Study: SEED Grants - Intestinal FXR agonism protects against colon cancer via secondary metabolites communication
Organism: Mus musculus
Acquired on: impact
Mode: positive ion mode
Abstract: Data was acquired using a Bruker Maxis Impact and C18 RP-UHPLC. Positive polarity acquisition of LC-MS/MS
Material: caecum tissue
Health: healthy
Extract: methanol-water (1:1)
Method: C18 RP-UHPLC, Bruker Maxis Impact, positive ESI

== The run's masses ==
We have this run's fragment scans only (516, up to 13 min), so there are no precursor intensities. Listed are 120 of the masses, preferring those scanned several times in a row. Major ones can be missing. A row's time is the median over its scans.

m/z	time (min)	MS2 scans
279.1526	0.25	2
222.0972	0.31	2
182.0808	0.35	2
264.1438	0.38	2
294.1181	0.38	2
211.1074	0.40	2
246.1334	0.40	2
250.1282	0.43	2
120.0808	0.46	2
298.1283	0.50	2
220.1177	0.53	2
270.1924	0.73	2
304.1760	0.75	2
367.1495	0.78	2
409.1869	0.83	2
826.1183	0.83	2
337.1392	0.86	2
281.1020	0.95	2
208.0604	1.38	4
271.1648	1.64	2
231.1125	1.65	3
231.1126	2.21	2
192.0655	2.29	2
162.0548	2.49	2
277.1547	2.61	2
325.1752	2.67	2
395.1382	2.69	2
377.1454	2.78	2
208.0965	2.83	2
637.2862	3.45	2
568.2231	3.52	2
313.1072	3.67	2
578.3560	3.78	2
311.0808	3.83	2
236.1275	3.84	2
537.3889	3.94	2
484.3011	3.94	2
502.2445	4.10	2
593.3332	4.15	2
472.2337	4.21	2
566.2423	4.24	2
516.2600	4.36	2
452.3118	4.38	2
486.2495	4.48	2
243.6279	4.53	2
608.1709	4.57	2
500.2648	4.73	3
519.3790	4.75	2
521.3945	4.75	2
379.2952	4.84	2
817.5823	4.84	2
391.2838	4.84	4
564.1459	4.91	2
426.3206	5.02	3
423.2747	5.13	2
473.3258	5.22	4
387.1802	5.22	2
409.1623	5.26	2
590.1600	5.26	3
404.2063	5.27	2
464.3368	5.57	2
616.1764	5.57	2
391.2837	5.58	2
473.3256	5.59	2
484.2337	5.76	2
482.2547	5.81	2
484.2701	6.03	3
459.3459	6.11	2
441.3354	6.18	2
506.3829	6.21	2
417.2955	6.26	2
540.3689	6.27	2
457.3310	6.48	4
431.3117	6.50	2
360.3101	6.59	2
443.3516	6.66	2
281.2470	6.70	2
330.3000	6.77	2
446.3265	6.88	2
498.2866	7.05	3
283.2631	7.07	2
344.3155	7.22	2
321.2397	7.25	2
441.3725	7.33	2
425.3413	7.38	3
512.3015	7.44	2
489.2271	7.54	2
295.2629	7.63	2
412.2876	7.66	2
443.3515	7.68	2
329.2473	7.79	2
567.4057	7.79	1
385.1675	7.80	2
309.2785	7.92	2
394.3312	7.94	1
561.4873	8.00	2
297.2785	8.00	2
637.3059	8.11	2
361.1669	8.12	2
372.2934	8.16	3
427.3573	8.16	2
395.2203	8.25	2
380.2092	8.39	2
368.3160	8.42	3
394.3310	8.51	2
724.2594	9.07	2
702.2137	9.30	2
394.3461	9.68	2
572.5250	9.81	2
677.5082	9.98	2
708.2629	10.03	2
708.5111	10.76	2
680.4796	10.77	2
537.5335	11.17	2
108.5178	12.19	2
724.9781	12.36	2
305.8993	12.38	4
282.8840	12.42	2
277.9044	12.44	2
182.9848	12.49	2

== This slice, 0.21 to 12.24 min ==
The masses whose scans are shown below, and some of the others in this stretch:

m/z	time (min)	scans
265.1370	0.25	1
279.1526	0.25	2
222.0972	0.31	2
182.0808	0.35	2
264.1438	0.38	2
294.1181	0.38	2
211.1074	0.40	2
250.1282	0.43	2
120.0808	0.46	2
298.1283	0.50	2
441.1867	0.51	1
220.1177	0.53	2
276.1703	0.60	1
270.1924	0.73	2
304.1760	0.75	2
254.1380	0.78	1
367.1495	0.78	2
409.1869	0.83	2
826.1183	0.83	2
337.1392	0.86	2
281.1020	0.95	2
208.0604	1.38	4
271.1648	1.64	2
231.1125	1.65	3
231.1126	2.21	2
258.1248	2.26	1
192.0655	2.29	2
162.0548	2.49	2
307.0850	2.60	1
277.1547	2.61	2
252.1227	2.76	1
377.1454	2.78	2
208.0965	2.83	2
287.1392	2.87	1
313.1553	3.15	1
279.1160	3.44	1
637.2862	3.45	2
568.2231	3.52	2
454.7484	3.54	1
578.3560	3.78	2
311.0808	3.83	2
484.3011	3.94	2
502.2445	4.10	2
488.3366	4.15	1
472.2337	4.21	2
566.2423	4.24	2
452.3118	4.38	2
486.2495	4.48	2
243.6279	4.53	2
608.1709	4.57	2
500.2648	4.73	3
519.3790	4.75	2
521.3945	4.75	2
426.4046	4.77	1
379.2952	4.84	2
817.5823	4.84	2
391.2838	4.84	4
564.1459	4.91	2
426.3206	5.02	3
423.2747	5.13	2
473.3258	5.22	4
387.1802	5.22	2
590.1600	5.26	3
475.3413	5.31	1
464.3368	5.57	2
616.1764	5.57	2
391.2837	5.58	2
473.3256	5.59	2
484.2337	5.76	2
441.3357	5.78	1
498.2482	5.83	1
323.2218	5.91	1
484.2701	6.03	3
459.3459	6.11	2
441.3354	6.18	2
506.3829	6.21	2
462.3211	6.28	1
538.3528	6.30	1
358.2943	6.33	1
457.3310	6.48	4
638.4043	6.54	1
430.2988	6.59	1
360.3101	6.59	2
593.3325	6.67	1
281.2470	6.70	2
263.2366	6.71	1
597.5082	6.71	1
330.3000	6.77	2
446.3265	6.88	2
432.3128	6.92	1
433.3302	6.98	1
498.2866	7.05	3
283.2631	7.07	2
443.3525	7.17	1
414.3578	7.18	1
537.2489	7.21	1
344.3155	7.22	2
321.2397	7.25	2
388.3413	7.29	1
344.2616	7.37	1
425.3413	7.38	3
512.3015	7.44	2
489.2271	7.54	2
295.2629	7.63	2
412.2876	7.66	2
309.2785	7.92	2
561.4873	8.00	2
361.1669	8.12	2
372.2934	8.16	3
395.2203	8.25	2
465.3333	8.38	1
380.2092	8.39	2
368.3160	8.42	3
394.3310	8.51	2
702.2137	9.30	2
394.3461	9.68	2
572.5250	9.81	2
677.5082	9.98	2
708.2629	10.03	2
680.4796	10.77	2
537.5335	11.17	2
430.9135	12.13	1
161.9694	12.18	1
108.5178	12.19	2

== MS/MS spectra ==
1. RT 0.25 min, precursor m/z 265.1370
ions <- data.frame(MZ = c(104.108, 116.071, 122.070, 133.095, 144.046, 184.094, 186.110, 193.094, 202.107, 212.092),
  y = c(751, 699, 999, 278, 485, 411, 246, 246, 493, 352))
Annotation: Neutral losses: C5H8O4 to 133.095.

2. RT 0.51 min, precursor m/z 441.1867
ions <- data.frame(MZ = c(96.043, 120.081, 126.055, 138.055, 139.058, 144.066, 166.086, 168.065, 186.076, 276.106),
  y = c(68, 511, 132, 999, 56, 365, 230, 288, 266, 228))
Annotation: Ion C20H29N2O9+, likely [M+H]+ of C20H28N2O9; structure open.

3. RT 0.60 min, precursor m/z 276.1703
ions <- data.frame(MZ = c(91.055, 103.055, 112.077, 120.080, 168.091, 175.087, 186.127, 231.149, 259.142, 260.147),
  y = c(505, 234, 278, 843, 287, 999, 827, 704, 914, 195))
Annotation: Composition C15H22N3O2+; not identified further. Likely class: Carboxylic acids and derivatives.
Candidates for C15H21N3O2 [M+H]+, with the chance of each: 3-(4-aminobutyl)-6-benzylpiperazine-2,5-dione, NCCCCC1NC(=O)C(Cc2ccccc2)NC1=O 0.17; CC(C)(N)CC1NC(=O)C(Cc2ccccc2)NC1=O (in silico) 0.03; other 0.80

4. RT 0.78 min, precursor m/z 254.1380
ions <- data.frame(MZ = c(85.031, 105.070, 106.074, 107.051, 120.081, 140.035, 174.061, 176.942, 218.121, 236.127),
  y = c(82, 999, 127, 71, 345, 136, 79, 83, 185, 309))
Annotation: Neutral losses: H2O to 236.127. Small ions: 120.081 C8H10N+, 105.070 C8H9+.

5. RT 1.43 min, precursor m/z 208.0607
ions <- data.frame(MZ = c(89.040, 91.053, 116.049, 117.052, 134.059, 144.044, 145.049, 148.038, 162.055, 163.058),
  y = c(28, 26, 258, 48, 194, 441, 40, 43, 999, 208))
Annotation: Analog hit: 2-oxo-1,2,3,4-tetrahydroquinoline-4-carboxylic acid | O=C1CC(C(=O)O)c2ccccc2N1 | [M+H]+ | delta +15.9949 | +O. Formula C10H9NO4, [M+H]+. Reads as an extra oxygen (hydroxylated or oxidized form). The link is tentative.

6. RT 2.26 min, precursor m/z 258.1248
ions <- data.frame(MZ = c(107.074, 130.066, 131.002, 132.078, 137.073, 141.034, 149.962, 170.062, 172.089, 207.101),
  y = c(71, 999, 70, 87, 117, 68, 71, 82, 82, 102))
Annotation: Tentative composition C14H16N3O2+. This scan alone may not settle the call.
Candidates for C14H15N3O2 [M+H]+, with the chance of each: Indolemycin, CN=C1N=C(O)C(C(C)c2c[nH]c3ccccc23)O1 0.30; other 0.70

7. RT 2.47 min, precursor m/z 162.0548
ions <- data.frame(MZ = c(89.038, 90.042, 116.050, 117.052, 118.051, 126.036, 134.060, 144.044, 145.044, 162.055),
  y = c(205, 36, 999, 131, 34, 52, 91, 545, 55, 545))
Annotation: Assigned product ions: 144.044 C9H6NO+, 116.050 C8H6N+, 89.038 C7H5+. Ion C9H8NO2+, likely [M+H]+ of C9H7NO2; structure open.
Candidates for C9H7NO2 [M+H]+, with the chance of each: 2,4-Quinolinediol, Oc1cc(O)c2ccccc2n1 0.21; 2,8-Quinolinediol, O=c1ccc2cccc(O)c2[nH]1 0.06; quinoline-2,6-diol, Oc1ccc2nc(O)ccc2c1 0.04; 7-hydroxy-1H-quinolin-2-one, O=c1ccc2ccc(O)cc2[nH]1 0.04; other 0.65

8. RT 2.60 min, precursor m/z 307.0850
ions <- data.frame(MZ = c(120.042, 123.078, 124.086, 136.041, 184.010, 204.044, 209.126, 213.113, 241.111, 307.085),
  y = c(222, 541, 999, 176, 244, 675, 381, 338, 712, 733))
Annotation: Fragment formulas: 204.044 C6H10N3O3S+, 124.086 C6H10N3+. Ion C13H15N4O3S+, likely [M+H]+ of C13H14N4O3S; structure open. Likely class: Benzene and substituted derivatives.
Candidates for C13H14N4O3S [M+H]+, with the chance of each: formylsulfamethin, Cc1cc(NS(=O)(=O)c2ccc(NC=O)cc2)nc(C)n1 0.23; C=Nc1ccc(S(=O)(=O)Nc2nc(C)cc(C)n2)cc1O (in silico) 0.10; Cc1cc(C)nc(NS(=O)(=O)c2ccc(NC=O)cc2)n1 0.09; other 0.58

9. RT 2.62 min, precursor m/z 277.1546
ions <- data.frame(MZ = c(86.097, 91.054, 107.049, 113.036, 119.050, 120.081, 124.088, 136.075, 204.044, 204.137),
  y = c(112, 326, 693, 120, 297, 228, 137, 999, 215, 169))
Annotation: C15H20N2O3, [M+H]+: Cyclo(Tyr-Leu) or an isomer (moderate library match). CC(C)CC1NC(=O)C(Cc2ccc(O)cc2)NC1=O. Compound class: Organic acids and derivatives / Carboxylic acids and derivatives.

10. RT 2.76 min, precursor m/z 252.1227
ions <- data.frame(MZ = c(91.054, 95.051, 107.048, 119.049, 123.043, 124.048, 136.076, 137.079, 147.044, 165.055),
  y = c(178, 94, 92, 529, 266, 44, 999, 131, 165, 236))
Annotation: Fragment formulas: 136.076 C8H10NO+, 119.049 C8H7O+. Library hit: Tyr-C4:0; C13H17NO4; [M+H]+; CCCC(=O)NC(Cc1ccc(O)cc1)C(=O)O.

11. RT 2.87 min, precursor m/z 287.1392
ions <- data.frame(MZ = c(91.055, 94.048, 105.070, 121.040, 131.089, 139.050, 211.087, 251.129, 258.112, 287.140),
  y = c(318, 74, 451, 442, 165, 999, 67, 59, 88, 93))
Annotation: Ion C16H19N2O3+, likely [M+H]+ of C16H18N2O3; structure open.

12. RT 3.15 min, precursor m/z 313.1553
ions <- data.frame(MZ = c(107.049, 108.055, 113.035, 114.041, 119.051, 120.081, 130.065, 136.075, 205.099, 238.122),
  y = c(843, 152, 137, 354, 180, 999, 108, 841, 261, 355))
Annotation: Ion C18H21N2O3+, likely [M+H]+ of C18H20N2O3; structure open.

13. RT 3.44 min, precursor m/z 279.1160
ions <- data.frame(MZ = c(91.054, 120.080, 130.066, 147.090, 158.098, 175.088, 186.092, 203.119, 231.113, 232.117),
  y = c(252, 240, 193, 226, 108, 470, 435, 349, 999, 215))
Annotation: Ion C14H19N2O2S+, likely [M+H]+ of C14H18N2O2S; structure open. Likely class: Carboxylic acids and derivatives.
Candidates for C14H18N2O2S [M+H]+, with the chance of each: 3-benzyl-6-(2-methylsulfanylethyl)piperazine-2,5-dione, CSCCC1NC(=O)C(Cc2ccccc2)NC1=O (in silico) 0.16; other 0.84

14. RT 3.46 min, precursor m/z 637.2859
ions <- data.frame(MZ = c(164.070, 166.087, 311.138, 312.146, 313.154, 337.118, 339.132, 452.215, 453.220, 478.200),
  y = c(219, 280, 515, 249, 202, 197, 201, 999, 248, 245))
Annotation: Ion C33H41N4O9+, likely [M+H]+ of C33H40N4O9; structure open.
Candidates for C33H40N4O9 [M+H]+, with the chance of each: CC1=C(CCC(=O)O)C(=Cc2[nH]c(CC3NC(=O)C(C(O)CO)=C3C)c(C)c2CCC(=O)O)N=C1C=C1NC(=O)C(C)=C1CCO (in silico) 0.06; Cc1c(C=O)[nH]c(Cc2[nH]c3c(c2C)C(=O)C(C(=O)O)C3c2[nH]c(CC3NC(=O)C(CO)C3C)c(C)c2CCC(=O)O)c1CCO (in silico) 0.04; other 0.90

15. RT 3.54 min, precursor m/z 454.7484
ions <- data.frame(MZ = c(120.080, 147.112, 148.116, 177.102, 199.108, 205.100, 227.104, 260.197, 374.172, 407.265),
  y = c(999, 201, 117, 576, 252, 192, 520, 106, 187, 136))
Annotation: Small ions: 147.112 C6H15N2O2+, 120.080 C8H10N+.

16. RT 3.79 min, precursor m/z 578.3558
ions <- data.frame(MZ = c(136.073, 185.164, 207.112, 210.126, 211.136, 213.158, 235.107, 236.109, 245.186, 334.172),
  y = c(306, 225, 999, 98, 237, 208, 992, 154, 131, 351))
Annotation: Ion C29H48N5O7+, likely [M+H]+ of C29H47N5O7; structure open. This scan alone may not settle the call.

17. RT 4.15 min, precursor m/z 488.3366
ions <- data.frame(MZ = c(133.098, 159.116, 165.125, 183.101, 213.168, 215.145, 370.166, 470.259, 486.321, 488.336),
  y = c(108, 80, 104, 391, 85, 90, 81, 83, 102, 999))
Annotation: Tentative composition C29H46NO5+.

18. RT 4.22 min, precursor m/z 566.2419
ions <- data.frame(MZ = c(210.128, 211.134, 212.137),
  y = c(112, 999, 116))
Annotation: No annotation.

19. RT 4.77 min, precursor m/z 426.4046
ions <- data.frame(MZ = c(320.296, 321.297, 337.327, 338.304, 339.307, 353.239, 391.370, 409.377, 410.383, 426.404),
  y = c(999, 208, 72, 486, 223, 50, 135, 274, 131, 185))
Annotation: Neutral losses: NH3 to 409.377. Ion C25H52N3O2+, likely [M+H]+ of C25H51N3O2; structure open. Some main peaks are unassigned, so the spectrum may be mixed.

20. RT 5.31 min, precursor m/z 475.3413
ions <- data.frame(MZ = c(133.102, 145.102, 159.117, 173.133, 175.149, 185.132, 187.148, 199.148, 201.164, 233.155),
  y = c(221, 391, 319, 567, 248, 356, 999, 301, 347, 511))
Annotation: Ion C29H47O5+, likely [M+H]+ of C29H46O5; structure open. Likely class: Prenol lipids.

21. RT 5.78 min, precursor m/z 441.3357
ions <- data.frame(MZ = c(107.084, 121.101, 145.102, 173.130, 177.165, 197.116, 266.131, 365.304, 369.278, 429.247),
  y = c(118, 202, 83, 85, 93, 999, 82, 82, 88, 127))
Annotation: Tentative composition C29H45O3+.

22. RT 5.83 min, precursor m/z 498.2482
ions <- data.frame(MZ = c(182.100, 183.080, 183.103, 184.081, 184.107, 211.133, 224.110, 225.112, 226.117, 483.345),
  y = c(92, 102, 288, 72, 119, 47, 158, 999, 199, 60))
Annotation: Tentative composition C28H36NO7+.

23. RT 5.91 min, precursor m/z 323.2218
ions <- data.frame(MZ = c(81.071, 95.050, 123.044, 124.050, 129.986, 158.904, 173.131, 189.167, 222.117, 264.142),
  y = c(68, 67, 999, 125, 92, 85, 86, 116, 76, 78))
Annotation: Tentative composition C19H31O4+.

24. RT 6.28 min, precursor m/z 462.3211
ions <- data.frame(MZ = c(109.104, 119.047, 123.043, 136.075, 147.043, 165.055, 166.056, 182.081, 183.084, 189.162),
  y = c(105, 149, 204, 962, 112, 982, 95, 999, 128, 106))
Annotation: Ion C27H44NO5+, likely [M+H]+ of C27H43NO5; structure open. Likely class: Carboxylic acids and derivatives.

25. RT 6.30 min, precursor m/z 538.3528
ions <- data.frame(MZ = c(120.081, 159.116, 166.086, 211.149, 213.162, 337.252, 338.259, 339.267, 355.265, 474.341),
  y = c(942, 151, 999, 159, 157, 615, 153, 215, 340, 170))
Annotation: Composition C33H48NO5+; not identified further. Likely class: Steroids and steroid derivatives.

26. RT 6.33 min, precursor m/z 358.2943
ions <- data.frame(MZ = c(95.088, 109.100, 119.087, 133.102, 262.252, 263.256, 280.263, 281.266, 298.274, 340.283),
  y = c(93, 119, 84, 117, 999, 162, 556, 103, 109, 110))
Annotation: Composition C20H40NO4+; not identified further.

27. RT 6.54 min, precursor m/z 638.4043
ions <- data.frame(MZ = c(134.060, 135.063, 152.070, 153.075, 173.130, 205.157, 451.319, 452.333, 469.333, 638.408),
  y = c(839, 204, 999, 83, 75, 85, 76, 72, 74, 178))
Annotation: Ion C38H56NO7+, likely [M+H]+ of C38H55NO7; structure open. Likely class: Prenol lipids.
Candidates for C38H55NO7 [M+H]+, with the chance of each: CNc1ccccc1C(=O)OC1CC2(C)C(O)CC3(C)C(C(=O)CC4C5(C)CCC(O)C(C)(CO)C5CCC43C)C2CC1(C)C=O 0.44; CNc1ccccc1C(=O)OC1CC2(C)C(O)CC3(C)C4(C)CCC5C(C)(CO)C(O)CCC5(C)C4CC4OC43C2CC1(C)C=O 0.18; other 0.38

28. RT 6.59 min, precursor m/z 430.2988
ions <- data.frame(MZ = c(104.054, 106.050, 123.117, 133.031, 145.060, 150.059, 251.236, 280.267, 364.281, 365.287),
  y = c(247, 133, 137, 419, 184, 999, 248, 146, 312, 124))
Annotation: Tentative composition C23H44NO4S+. This scan alone may not settle the call.

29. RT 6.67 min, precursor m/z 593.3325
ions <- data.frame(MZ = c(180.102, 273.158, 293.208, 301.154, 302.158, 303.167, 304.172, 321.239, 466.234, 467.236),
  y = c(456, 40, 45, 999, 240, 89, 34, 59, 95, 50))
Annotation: Ion C33H45N4O6+, likely [M+H]+ of C33H44N4O6; structure open. Likely class: Tetrapyrroles and derivatives.
Candidates for C33H44N4O6 [M+H]+, with the chance of each: Urobilinogen, CCC1=C(C)C(Cc2[nH]c(Cc3[nH]c(CC4NC(=O)C(C)=C4CC)c(C)c3CCC(=O)O)c(CCC(=O)O)c2C)NC1=O 0.45; other 0.55

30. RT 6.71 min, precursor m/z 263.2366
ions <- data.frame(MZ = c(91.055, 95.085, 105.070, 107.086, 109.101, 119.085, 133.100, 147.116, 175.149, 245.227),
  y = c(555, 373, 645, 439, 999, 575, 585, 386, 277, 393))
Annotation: Neutral losses: H2O to 245.227. Ion C18H31O+, likely [M+H-H2O]+ of C18H32O2; structure open. This scan alone may not settle the call.

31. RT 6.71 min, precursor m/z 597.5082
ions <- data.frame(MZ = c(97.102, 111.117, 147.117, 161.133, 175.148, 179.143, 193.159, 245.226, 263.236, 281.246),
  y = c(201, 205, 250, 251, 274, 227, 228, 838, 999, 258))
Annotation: Composition C36H69O6+; not identified further. Likely class: Fatty Acyls.

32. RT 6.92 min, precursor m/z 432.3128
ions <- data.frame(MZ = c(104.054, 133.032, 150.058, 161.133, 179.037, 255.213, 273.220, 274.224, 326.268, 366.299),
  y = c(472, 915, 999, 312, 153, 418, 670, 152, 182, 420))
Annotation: Ion C23H46NO4S+, likely [M+H]+ of C23H45NO4S; structure open. Likely class: Carboxylic acids and derivatives.

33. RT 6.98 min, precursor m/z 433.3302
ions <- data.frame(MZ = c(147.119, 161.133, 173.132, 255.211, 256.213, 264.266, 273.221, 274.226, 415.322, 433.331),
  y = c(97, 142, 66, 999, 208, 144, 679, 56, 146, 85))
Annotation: Ion C27H45O4+, likely [M+H]+ of C27H44O4; structure open.

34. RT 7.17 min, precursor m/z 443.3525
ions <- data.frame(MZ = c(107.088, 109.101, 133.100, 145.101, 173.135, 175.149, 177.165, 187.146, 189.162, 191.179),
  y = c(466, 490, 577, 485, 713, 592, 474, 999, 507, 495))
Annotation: Composition C29H47O3+; not identified further. This scan alone may not settle the call.

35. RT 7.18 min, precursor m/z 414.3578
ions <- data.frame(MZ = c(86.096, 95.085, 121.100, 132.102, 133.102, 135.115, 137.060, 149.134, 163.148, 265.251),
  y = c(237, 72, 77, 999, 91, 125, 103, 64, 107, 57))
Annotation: Assigned product ions: 163.148 C12H19+, 132.102 C6H14NO2+, 86.096 C5H12N+. Composition C24H48NO4+; not identified further. Likely class: Carboxylic acids and derivatives.

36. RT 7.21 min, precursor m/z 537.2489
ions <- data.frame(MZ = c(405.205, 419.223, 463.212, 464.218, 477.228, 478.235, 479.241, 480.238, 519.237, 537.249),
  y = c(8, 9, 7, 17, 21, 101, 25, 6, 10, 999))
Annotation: Ion C32H33N4O4+, likely [M+H]+ of C32H32N4O4; structure open. Likely class: Tetrapyrroles and derivatives.
Candidates for C32H32N4O4 [M+H]+, with the chance of each: CCC1=C(C)C2=CC3=NC(=CC4=NC(=CC5=NC(=CC1=N2)C(C)=C5)C(C)=C4CCC(=O)O)C(CCC(=O)O)=C3C 0.14; CCC1=C(C)C2=NC1=CC1=NC(=CC3=NC(=CC4=NC(=C2)C(C)=C4C(=O)O)C(CCC(=O)O)=C3C)C(C)=C1CC 0.04; CC1=C(C)C2=NC1=CC1=NC(=CC3=NC(=CC4=NC(=C2)C(C)=C4C)C(C)=C3CCC(=O)O)C(CCC(=O)O)=C1C (in silico) 0.03; other 0.79

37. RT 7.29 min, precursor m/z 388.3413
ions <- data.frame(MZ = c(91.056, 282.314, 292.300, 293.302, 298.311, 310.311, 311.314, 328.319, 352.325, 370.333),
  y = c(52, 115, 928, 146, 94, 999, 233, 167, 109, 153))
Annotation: Neutral losses: C2H4O2 to 328.319. Composition C22H46NO4+; not identified further. This scan alone may not settle the call.

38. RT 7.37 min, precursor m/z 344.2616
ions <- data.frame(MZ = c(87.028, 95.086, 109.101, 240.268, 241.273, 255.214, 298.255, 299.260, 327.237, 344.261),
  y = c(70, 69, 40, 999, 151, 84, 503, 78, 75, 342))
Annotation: Ion C19H38NO2S+, likely [M+H]+ of C19H37NO2S; structure open. Likely class: Carboxylic acids and derivatives.
Candidates for C19H37NO2S [M+H]+, with the chance of each: CCCCCCCCCCCCCCCC1NC(C(=O)O)CS1 (in silico) 0.21; other 0.79

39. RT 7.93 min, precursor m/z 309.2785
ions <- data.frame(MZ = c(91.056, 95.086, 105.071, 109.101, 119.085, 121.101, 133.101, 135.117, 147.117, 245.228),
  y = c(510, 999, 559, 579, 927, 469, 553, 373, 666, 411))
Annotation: Likely the lipid FA 18:2 ethyl ester (C20H36O2, [M+H]+).

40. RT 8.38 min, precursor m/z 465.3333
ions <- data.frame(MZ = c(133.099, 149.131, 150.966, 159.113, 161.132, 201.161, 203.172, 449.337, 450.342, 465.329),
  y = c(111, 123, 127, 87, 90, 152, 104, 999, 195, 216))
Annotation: Tentative composition C29H46NaO3+.

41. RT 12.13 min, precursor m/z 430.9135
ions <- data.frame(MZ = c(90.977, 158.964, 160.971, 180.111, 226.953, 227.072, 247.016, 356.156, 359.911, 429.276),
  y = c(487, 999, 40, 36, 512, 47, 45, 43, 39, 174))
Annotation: Reads as salt cluster ion.

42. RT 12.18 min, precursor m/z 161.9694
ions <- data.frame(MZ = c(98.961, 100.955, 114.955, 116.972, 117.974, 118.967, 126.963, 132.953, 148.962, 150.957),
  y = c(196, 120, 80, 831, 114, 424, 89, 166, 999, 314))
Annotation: Reads as inorganic or metal-containing ion.

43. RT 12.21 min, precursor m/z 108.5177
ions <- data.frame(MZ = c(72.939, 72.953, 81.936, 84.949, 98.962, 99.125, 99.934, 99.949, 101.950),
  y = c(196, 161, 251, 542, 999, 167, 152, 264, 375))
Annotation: Reads as inorganic or metal-containing ion.

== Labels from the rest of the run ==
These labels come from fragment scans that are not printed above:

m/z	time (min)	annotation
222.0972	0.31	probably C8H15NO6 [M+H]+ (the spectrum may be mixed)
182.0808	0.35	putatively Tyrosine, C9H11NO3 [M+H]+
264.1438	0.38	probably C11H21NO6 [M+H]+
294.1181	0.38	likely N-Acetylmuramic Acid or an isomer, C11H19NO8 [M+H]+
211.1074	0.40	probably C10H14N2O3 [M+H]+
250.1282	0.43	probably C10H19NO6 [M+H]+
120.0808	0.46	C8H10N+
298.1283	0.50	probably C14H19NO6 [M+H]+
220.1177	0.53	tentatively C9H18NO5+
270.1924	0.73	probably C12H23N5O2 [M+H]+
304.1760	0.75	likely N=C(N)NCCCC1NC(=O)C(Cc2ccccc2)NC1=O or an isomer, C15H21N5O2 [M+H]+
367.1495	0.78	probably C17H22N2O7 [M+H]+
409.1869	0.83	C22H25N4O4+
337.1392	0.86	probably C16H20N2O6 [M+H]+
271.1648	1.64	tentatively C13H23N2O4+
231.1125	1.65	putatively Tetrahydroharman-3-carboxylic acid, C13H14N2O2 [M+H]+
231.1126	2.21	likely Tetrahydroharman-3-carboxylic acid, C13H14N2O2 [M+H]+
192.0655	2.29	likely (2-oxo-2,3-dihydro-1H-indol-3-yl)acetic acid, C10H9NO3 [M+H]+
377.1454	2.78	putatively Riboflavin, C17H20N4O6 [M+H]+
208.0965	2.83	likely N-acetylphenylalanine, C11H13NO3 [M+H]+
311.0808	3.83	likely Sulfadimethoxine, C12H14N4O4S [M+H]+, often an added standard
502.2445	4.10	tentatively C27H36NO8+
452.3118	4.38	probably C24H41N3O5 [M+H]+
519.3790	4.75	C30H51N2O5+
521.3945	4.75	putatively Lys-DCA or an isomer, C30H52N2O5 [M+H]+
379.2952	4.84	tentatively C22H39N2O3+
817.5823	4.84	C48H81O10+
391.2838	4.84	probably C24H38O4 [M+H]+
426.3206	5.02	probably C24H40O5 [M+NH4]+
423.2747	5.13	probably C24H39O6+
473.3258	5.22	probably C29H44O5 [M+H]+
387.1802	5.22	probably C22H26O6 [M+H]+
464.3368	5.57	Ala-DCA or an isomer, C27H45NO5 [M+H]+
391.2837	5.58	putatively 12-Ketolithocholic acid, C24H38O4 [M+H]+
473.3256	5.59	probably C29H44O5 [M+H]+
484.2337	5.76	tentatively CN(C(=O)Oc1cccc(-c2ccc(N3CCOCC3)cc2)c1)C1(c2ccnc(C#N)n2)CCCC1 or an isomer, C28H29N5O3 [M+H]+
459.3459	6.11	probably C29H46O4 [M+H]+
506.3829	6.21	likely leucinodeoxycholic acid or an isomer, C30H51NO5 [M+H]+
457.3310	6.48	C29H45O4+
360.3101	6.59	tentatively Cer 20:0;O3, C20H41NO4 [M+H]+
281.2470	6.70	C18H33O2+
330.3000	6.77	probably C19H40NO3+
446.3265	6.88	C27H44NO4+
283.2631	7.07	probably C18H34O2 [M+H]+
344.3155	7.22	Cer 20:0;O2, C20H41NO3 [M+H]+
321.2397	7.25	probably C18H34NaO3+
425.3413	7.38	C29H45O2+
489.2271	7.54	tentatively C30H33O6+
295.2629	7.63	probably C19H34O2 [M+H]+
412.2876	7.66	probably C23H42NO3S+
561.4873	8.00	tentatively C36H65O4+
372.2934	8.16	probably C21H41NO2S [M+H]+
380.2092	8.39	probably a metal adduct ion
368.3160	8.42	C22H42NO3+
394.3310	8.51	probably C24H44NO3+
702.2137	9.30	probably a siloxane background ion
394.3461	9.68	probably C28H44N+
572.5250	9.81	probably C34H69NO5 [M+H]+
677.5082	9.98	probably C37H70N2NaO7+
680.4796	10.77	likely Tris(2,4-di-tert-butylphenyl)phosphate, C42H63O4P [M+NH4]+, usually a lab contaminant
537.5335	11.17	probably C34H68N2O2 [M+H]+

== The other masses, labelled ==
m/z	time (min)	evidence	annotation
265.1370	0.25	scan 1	unassigned
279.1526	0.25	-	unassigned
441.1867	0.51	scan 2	probably C20H28N2O9 [M+H]+
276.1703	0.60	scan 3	C15H22N3O2+
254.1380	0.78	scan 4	unassigned
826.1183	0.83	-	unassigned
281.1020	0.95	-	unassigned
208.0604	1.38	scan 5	probably C10H9NO4 [M+H]+
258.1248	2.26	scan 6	tentatively C14H16N3O2+
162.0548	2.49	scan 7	probably C9H7NO2 [M+H]+
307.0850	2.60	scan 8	probably C13H14N4O3S [M+H]+
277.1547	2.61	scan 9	tentatively Cyclo(Tyr-Leu) or an isomer, C15H20N2O3 [M+H]+
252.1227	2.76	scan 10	putatively Tyr-C4:0, C13H17NO4 [M+H]+
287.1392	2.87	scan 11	probably C16H18N2O3 [M+H]+
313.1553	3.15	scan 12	probably C18H20N2O3 [M+H]+
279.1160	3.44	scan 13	probably C14H18N2O2S [M+H]+
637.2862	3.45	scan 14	probably C33H40N4O9 [M+H]+
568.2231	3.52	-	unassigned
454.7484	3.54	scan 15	unassigned
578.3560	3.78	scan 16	probably C29H47N5O7 [M+H]+
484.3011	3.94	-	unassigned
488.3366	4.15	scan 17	tentatively C29H46NO5+
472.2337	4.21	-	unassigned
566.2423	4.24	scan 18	unassigned
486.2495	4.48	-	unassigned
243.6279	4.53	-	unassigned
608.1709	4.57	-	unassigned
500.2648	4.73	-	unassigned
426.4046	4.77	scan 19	probably C25H51N3O2 [M+H]+ (the spectrum may be mixed)
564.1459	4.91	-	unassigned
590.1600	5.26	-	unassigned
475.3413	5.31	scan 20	probably C29H46O5 [M+H]+
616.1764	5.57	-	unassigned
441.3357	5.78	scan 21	tentatively C29H45O3+
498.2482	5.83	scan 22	tentatively C28H36NO7+
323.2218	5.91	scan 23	tentatively C19H31O4+
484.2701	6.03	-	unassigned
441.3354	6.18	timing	probably [M+H-H2O]+ of the molecule that gives 459.3459 (C29H46O4)
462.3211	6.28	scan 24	probably C27H43NO5 [M+H]+
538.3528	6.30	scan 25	C33H48NO5+
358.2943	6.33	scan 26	C20H40NO4+
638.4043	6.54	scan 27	probably C38H55NO7 [M+H]+
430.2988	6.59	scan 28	tentatively C23H44NO4S+
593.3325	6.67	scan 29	probably C33H44N4O6 [M+H]+
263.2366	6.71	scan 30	probably C18H32O2 [M+H-H2O]+
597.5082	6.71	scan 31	C36H69O6+
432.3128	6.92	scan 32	probably C23H45NO4S [M+H]+
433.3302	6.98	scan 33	probably C27H44O4 [M+H]+
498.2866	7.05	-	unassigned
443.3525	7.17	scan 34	probably C29H47O3+
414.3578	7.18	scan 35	C24H48NO4+
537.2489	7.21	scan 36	probably C32H32N4O4 [M+H]+
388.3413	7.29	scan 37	probably C22H46NO4+
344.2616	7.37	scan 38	probably C19H37NO2S [M+H]+
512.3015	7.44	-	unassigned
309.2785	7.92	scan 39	likely FA 18:2 ethyl ester, C20H36O2 [M+H]+
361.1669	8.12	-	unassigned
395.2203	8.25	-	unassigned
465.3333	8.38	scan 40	tentatively C29H46NaO3+
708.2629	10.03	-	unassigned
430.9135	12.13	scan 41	probably a salt cluster ion
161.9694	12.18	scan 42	probably an inorganic or metal-containing ion
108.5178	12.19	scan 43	probably an inorganic or metal-containing ion

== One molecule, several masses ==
- At 6.11 min, 2 masses probably come from one molecule, C29H46O4: 459.3459 [M+H]+ and 441.3354 [M+H-H2O]+.